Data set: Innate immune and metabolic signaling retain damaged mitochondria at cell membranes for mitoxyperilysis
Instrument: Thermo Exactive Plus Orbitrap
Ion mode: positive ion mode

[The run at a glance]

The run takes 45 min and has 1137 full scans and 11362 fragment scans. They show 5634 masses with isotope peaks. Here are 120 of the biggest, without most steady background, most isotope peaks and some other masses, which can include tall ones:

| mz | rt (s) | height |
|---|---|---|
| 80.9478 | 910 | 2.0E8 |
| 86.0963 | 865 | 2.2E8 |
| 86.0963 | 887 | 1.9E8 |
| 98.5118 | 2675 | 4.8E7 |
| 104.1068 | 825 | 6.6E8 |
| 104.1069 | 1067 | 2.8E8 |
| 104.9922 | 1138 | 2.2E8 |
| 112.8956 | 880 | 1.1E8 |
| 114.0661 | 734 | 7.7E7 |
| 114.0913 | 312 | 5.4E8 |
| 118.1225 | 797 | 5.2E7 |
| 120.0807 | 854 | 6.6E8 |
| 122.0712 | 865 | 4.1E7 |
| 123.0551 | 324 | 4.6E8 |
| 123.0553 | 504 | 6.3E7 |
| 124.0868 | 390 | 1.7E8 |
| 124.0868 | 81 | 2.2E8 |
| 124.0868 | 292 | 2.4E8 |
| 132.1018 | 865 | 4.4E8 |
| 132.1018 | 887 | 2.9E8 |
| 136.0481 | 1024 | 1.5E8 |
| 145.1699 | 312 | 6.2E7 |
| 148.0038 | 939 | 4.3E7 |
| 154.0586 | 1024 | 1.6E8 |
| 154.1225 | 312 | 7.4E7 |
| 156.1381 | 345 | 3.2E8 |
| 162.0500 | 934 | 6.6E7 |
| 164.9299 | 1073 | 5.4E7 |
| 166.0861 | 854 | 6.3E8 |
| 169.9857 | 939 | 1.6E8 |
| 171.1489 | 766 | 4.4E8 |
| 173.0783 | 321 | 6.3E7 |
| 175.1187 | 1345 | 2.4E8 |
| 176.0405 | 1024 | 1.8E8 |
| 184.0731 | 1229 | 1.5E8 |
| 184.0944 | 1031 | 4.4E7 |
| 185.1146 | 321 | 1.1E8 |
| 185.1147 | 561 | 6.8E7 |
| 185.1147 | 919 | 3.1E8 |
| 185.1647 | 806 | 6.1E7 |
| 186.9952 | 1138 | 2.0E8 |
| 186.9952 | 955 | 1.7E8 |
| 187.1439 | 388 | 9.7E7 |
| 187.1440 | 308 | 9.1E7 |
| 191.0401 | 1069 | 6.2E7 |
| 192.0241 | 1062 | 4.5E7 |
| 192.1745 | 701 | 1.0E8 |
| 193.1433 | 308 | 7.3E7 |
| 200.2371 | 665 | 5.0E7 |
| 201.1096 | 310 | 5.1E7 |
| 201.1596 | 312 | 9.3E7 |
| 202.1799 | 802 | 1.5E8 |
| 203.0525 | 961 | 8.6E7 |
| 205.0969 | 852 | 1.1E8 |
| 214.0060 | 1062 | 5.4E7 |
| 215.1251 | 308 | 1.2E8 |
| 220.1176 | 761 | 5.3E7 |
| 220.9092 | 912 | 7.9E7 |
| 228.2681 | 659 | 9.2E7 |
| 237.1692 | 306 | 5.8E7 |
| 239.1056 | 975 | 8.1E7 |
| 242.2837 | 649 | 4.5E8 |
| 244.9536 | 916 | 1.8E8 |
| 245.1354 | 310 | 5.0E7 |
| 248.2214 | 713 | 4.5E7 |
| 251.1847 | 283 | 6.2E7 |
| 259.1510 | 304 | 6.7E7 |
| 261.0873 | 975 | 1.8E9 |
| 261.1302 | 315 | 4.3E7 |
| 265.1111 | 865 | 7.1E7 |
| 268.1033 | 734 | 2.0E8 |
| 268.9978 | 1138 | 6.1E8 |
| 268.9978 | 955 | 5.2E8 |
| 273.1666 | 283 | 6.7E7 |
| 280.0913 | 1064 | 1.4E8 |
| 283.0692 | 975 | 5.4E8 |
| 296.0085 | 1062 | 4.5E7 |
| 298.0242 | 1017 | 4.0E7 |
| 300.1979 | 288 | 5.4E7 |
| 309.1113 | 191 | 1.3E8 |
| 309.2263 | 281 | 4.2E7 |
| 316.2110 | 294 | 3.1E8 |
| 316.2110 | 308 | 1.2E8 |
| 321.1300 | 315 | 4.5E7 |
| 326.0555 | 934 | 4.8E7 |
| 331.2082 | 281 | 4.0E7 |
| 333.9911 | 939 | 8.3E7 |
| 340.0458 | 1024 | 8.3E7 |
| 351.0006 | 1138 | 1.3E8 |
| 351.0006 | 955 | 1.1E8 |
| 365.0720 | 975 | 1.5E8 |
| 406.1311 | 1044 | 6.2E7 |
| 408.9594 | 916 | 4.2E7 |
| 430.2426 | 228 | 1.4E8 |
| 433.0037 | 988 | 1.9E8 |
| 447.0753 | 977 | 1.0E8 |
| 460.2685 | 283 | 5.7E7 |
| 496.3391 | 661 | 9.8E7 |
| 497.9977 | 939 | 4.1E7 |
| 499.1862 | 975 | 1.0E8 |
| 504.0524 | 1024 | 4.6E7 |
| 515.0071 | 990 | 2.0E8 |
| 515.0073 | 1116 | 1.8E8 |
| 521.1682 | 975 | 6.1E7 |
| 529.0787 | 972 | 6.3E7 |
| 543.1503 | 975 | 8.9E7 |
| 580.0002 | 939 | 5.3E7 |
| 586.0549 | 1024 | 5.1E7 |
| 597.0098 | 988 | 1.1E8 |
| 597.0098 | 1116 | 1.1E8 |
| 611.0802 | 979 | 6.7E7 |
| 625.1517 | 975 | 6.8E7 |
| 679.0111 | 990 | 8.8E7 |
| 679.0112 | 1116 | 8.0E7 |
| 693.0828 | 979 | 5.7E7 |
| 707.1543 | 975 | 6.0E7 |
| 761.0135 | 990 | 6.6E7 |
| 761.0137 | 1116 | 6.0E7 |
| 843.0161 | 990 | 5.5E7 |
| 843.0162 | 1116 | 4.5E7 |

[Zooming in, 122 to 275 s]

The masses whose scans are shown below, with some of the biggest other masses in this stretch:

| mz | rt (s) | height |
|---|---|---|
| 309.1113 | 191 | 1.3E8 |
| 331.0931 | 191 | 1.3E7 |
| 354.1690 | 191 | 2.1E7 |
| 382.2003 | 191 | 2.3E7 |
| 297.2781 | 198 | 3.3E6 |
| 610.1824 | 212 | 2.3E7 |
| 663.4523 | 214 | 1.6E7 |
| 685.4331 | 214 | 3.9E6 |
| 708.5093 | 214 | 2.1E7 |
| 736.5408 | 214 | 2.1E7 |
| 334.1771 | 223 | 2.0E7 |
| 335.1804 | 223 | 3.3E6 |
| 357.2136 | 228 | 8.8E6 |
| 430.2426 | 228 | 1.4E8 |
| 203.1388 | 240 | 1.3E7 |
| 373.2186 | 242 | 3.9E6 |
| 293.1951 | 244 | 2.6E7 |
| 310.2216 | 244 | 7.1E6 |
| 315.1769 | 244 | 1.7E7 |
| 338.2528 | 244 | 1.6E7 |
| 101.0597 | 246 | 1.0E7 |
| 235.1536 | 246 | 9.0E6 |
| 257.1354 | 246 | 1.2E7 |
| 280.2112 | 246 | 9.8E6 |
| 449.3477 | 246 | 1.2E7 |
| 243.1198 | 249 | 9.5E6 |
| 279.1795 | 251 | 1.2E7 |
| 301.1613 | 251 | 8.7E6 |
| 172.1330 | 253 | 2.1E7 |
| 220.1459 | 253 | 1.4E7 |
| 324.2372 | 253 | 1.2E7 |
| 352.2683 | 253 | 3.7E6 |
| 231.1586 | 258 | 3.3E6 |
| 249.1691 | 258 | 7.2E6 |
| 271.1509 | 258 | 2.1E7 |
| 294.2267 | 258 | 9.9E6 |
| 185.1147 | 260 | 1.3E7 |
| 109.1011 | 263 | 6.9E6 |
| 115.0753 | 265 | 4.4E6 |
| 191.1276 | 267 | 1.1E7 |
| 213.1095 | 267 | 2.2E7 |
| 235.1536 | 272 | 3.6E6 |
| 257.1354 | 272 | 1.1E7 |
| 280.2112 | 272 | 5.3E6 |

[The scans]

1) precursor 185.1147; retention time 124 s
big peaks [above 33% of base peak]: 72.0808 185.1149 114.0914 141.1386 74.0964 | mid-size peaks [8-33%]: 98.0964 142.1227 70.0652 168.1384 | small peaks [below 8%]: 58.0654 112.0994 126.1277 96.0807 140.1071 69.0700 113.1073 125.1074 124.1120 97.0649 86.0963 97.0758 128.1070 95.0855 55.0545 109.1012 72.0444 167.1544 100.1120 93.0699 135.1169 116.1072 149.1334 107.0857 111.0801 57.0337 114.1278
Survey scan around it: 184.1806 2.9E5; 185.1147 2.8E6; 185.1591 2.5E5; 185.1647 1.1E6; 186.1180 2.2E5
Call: By mass alone: 114.0914 C6H12NO+, 74.0964 C4H12N+. No formula scored well. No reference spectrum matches.

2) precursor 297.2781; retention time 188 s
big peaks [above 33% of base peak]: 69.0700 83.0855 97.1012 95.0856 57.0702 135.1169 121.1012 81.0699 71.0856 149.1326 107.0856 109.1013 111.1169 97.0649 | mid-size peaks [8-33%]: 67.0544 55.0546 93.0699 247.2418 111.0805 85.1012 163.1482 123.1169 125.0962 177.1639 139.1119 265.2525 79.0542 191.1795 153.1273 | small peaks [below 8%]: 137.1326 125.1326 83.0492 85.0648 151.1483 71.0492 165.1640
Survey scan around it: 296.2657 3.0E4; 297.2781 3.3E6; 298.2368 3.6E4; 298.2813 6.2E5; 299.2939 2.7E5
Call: Tentatively the lipid FA 18:1 methyl ester (C19H36O2, [M+H]+). (p = 0.65).
Fragment ions:
  m/z 55.0546 C4H7+
  m/z 57.0702 C4H9+
  m/z 67.0544 C5H7+
  m/z 69.0700 C5H9+
  m/z 71.0492 C4H7O+
  m/z 71.0856 C5H11+
  m/z 79.0542 C6H7+
  m/z 81.0699 C6H9+
  m/z 83.0492 C5H7O+
  m/z 83.0855 C6H11+
  m/z 85.0648 C5H9O+
  m/z 85.1012 C6H13+
  m/z 93.0699 C7H9+
  m/z 95.0856 C7H11+
  m/z 97.0649 C6H9O+
  m/z 97.1012 C7H13+
  m/z 107.0856 C8H11+
  m/z 109.1013 C8H13+ (loss of C11H24O2)
  m/z 111.0805 C7H11O+ (loss of C12H26O)
  m/z 111.1169 C8H15+ (loss of C11H22O2)
  m/z 121.1012 C9H13+
  m/z 123.1169 C9H15+ (loss of C10H22O2)
  m/z 125.0962 C8H13O+ (loss of C11H24O)
  m/z 125.1326 C9H17+ (loss of C10H20O2)
  m/z 135.1169 C10H15+
  m/z 137.1326 C10H17+ (loss of C9H20O2)
  m/z 139.1119 C9H15O+ (loss of C10H22O)
  m/z 149.1326 C11H17+
  m/z 151.1483 C11H19+ (loss of C8H18O2)
  m/z 153.1273 C10H17O+ (loss of C9H20O)
  m/z 163.1482 C12H19+
  m/z 165.1640 C12H21+ (loss of C7H16O2)
  m/z 247.2418 C18H31+
  m/z 265.2525 C18H33O+ (loss of CH4O)

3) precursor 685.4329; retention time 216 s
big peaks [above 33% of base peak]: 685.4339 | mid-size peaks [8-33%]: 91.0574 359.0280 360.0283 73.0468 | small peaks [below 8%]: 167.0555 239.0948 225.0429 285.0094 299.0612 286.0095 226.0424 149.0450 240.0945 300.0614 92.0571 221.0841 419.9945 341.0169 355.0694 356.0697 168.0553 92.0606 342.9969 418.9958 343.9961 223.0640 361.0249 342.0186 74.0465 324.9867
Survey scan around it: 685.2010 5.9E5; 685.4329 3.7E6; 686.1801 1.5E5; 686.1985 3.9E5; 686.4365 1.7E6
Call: Ion formula C42H63NaO4P+; adduct and structure open. This ion alone may not settle the call.

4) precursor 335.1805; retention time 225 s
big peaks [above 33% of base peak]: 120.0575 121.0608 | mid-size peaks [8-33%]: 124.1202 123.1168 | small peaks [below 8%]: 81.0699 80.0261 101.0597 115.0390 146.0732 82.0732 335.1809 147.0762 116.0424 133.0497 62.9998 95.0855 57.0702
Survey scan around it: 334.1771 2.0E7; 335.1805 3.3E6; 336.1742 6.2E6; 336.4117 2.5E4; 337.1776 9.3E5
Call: C16H29ClNO4+; most likely C16H28ClNO4 as [M+H]+. No structure assigned. The selected precursor is its M+1 isotope peak. (p = 0.71)

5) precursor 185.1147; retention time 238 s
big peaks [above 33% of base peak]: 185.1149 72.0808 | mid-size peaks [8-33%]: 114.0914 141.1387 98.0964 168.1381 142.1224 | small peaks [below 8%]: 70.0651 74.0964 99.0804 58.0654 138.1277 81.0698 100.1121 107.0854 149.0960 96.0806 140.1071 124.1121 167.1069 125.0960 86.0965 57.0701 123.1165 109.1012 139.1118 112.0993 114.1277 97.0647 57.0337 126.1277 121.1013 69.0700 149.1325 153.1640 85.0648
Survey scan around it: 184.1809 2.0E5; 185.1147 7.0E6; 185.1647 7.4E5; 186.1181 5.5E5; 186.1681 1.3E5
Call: By mass alone: 114.0914 C6H12NO+, 74.0964 C4H12N+. No formula scored well. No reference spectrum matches.

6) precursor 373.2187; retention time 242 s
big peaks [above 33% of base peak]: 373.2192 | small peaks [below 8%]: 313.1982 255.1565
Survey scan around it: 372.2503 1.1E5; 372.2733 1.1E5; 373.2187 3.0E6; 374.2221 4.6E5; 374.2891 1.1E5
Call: Tentative composition C17H34NaO7+. (p = 0.76).
Fragment ions:
  m/z 255.1565 C12H24NaO4+ (loss of C5H10O3)
  m/z 313.1982 C15H30NaO5+ (loss of C2H4O2)
  m/z 373.2192 C17H34NaO7+ (precursor)

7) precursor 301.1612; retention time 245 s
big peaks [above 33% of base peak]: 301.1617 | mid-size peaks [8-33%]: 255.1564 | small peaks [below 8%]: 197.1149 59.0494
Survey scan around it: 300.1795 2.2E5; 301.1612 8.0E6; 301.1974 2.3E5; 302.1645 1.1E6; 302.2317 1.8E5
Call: C13H26NaO6+; most likely C13H26O6 as [M+Na]+. No structure assigned. This ion alone may not settle the call. (p = 0.77).
Fragment ions:
  m/z 197.1149 C9H18NaO3+ (loss of C4H8O3)
  m/z 255.1564 C12H24NaO4+ (loss of CH2O2)
  m/z 301.1617 C13H26NaO6+ (precursor)

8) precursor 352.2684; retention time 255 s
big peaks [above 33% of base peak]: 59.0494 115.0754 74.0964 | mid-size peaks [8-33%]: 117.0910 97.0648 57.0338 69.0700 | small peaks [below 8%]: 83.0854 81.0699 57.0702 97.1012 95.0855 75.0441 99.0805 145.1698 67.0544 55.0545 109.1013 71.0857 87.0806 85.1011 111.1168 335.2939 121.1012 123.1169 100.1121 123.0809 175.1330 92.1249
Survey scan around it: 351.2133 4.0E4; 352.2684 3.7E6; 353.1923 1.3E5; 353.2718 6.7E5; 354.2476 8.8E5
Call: Candidate ion formulas, none certain: C17H38NO6+ 0.83. Under C17H38NO6+: peaks explained: 117.0910 C6H13O2+, 115.0754 C6H11O2+, 99.0805 C6H11O+, 97.1012 C7H13+, 97.0648 C6H9O+, 95.0855 C7H11+, 83.0854 C6H11+, 81.0699 C6H9+, 75.0441 C3H7O2+, 69.0700 C5H9+, 59.0494 C3H7O+, 57.0702 C4H9+, 57.0338 C3H5O+. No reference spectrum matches.

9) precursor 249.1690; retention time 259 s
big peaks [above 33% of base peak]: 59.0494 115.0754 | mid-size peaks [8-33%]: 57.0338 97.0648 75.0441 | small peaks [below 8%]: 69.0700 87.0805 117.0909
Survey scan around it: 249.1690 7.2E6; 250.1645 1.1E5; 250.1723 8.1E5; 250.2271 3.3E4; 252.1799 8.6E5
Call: C12H25O5+; most likely C12H24O5 as [M+H]+. No structure assigned. (p = 0.98). Likely class: Organooxygen compounds.
Fragment ions:
  m/z 57.0338 C3H5O+ (loss of C9H20O4)
  m/z 59.0494 C3H7O+ (loss of C9H18O4)
  m/z 69.0700 C5H9+ (loss of C7H16O5)
  m/z 75.0441 C3H7O2+ (loss of C9H18O3)
  m/z 97.0648 C6H9O+
  m/z 115.0754 C6H11O2+ (loss of C6H14O3)

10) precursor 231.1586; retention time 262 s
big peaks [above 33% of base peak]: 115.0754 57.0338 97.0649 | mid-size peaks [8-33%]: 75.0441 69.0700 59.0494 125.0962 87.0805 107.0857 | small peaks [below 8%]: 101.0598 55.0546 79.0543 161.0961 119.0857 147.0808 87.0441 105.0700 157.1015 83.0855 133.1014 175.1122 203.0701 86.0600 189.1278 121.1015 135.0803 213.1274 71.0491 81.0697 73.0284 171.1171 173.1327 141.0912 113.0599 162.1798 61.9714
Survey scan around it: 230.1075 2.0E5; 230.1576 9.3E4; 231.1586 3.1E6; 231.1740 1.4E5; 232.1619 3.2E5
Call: Elutes with scan 9, and together they fit one molecule, C12H24O5, as [M+H]+ there and [M+H-H2O]+ here. That would make the ion C12H23O4+.
Fragment ions:
  m/z 55.0546 C4H7+ (loss of C8H16O4)
  m/z 57.0338 C3H5O+ (loss of C9H18O3)
  m/z 59.0494 C3H7O+ (loss of C9H16O3)
  m/z 69.0700 C5H9+ (loss of C7H14O4)
  m/z 75.0441 C3H7O2+ (loss of C9H16O2)
  m/z 79.0543 C6H7+
  m/z 87.0441 C4H7O2+ (loss of C8H16O2)
  m/z 87.0805 C5H11O+ (loss of C7H12O3)
  m/z 97.0649 C6H9O+ (loss of C6H14O3)
  m/z 101.0598 C5H9O2+ (loss of C7H14O2)
  m/z 105.0700 C8H9+
  m/z 107.0857 C8H11+
  m/z 115.0754 C6H11O2+ (loss of C6H12O2)
  m/z 119.0857 C9H11+
  m/z 125.0962 C8H13O+ (loss of C4H10O3)
  m/z 147.0808 C10H11O+
  m/z 161.0961 C11H13O+

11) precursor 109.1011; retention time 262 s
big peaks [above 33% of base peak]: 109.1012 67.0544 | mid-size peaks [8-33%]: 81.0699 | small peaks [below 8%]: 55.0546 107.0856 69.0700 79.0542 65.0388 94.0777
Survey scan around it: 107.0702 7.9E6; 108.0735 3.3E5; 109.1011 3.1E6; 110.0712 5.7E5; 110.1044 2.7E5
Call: Ion formula C8H13+; adduct and structure open. (p = 1.00).
Fragment ions:
  m/z 55.0546 C4H7+ (loss of C4H6)
  m/z 67.0544 C5H7+ (loss of C3H6)
  m/z 81.0699 C6H9+ (loss of C2H4)
  m/z 109.1012 C8H13+ (precursor)

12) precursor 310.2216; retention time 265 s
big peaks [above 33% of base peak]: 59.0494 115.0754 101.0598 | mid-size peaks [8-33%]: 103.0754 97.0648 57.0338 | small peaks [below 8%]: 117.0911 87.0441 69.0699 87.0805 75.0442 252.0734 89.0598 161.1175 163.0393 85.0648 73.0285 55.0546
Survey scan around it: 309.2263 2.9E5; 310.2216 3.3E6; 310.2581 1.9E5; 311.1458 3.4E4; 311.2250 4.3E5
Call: Ion formula C14H32NO6+; adduct and structure open. (p = 1.00). Likely class: Organooxygen compounds.
Fragment ions:
  m/z 57.0338 C3H5O+
  m/z 59.0494 C3H7O+
  m/z 69.0699 C5H9+
  m/z 75.0442 C3H7O2+
  m/z 87.0441 C4H7O2+
  m/z 87.0805 C5H11O+
  m/z 97.0648 C6H9O+
  m/z 101.0598 C5H9O2+
  m/z 103.0754 C5H11O2+
  m/z 115.0754 C6H11O2+
  m/z 117.0911 C6H13O2+ (loss of C8H19NO4)

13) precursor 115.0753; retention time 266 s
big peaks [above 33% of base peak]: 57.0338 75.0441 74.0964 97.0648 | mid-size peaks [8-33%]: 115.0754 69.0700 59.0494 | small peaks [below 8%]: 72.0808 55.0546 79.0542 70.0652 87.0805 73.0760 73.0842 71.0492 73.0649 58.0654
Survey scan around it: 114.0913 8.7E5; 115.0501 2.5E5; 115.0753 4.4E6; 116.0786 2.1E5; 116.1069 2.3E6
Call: C6H11O2+; most likely C6H10O2 as [M+H]+. No structure assigned. (p = 0.78).
Fragment ions:
  m/z 55.0546 C4H7+ (loss of C2H4O2)
  m/z 57.0338 C3H5O+ (loss of C3H6O)
  m/z 59.0494 C3H7O+ (loss of C3H4O)
  m/z 69.0700 C5H9+ (loss of CH2O2)
  m/z 75.0441 C3H7O2+ (loss of C3H4)
  m/z 97.0648 C6H9O+ (loss of H2O)
  m/z 115.0754 C6H11O2+ (precursor)

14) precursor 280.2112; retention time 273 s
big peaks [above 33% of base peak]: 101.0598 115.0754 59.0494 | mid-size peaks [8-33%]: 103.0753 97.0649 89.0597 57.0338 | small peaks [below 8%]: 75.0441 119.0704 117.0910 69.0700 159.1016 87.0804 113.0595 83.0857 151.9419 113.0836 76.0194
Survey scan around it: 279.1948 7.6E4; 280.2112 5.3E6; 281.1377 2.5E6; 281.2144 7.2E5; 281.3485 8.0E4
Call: Ion formula C13H30NO5+; adduct and structure open. (p = 0.96).
Fragment ions:
  m/z 57.0338 C3H5O+
  m/z 59.0494 C3H7O+
  m/z 75.0441 C3H7O2+
  m/z 89.0597 C4H9O2+ (loss of C9H21NO3)
  m/z 97.0649 C6H9O+
  m/z 101.0598 C5H9O2+
  m/z 103.0753 C5H11O2+ (loss of C8H19NO3)
  m/z 115.0754 C6H11O2+

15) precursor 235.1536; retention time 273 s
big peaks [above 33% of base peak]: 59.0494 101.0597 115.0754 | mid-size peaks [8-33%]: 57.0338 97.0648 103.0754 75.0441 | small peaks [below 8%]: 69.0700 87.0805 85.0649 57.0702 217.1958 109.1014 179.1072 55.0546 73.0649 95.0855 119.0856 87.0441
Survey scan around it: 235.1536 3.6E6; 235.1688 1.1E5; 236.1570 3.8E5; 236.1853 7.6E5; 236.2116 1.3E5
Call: C11H23O5+; most likely C11H22O5 as [M+H]+. No structure assigned. (p = 0.85).
Fragment ions:
  m/z 57.0338 C3H5O+ (loss of C8H18O4)
  m/z 59.0494 C3H7O+ (loss of C8H16O4)
  m/z 69.0700 C5H9+ (loss of C6H14O5)
  m/z 75.0441 C3H7O2+ (loss of C8H16O3)
  m/z 97.0648 C6H9O+
  m/z 101.0597 C5H9O2+ (loss of C6H14O3)
  m/z 103.0754 C5H11O2+ (loss of C6H12O3)
  m/z 115.0754 C6H11O2+ (loss of C5H12O3)

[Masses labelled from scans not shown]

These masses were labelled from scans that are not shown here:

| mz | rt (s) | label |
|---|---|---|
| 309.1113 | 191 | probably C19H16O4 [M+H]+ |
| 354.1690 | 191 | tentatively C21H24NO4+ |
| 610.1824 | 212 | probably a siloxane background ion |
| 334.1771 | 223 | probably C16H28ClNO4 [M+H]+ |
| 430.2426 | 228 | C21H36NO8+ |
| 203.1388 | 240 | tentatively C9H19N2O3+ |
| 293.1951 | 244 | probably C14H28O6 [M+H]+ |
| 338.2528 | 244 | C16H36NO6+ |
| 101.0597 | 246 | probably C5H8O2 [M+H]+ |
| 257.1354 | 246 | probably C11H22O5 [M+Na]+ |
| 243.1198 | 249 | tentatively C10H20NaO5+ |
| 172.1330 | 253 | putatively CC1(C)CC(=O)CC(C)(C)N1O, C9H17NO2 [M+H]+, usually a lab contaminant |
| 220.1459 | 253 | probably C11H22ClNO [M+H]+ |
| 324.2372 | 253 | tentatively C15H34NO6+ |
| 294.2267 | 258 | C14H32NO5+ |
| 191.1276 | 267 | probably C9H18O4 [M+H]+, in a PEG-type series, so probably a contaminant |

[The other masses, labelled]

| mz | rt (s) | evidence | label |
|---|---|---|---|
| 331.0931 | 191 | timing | probably [M+Na]+ of the molecule that gives 309.1113 (C19H16O4) |
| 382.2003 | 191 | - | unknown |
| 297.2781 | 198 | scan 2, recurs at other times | tentatively FA 18:1 methyl ester, C19H36O2 [M+H]+ (perhaps background, or a peak's tail) |
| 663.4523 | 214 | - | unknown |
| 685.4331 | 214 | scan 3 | probably C42H63NaO4P+ |
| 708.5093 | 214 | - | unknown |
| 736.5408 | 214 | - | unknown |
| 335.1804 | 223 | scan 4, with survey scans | probably an isotope peak of 334.1771 |
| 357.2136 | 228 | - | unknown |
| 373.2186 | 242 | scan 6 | tentatively C17H34NaO7+ |
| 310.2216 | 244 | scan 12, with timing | probably [M+NH4]+ of the molecule that gives 293.1951 (C14H28O6) |
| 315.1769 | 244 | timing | probably [M+Na]+ of the molecule that gives 293.1951 (C14H28O6) |
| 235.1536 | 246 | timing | probably [M+H]+ of the molecule that gives 257.1354 (C11H22O5) |
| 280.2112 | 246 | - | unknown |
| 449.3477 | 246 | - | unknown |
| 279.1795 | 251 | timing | probably [M+H]+ of the molecule that gives 301.1613 (C13H26O6) |
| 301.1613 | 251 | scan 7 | probably C13H26O6 [M+Na]+ |
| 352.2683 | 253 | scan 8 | unknown |
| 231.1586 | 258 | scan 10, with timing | probably [M+H-H2O]+ of the molecule that gives 249.1691 (C12H24O5) |
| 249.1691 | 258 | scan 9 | probably C12H24O5 [M+H]+ |
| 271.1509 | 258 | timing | probably [M+Na]+ of the molecule that gives 249.1691 (C12H24O5) |
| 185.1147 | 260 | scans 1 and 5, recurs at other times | unknown (perhaps background, or a peak's tail) |
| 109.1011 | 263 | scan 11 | C8H13+ |
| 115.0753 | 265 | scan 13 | probably C6H10O2 [M+H]+ |
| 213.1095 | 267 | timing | probably [M+Na]+ of the molecule that gives 191.1276 (C9H18O4), in a PEG-type series, so probably a contaminant |
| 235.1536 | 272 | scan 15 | probably C11H22O5 [M+H]+, in a PEG-type series, so probably a contaminant |
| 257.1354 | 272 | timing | probably [M+Na]+ of the molecule that gives 235.1536 (C11H22O5), in a PEG-type series, so probably a contaminant |
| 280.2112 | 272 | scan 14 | C13H30NO5+ |

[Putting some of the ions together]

- At 191 s, 2 masses probably come from one molecule, C19H16O4: 309.1113 [M+H]+ and 331.0931 [M+Na]+.
- At 244 s, 3 masses probably come from one molecule, C14H28O6: 293.1951 [M+H]+, 315.1769 [M+Na]+ and 310.2216 [M+NH4]+.
- At 246 s, 2 masses probably come from one molecule, C11H22O5: 257.1354 [M+Na]+ and 235.1536 [M+H]+.
- At 251 s, 2 masses probably come from one molecule, C13H26O6: 301.1613 [M+Na]+ and 279.1795 [M+H]+.
- At 258 s, 3 masses probably come from one molecule, C12H24O5: 249.1691 [M+H]+, 271.1509 [M+Na]+ and 231.1586 [M+H-H2O]+.
- At 267 s, 2 masses probably come from one molecule, C9H18O4, in a PEG-type series, so probably a contaminant: 191.1276 [M+H]+ and 213.1095 [M+Na]+.
- At 272 s, 2 masses probably come from one molecule, C11H22O5, in a PEG-type series, so probably a contaminant: 235.1536 [M+H]+ and 257.1354 [M+Na]+.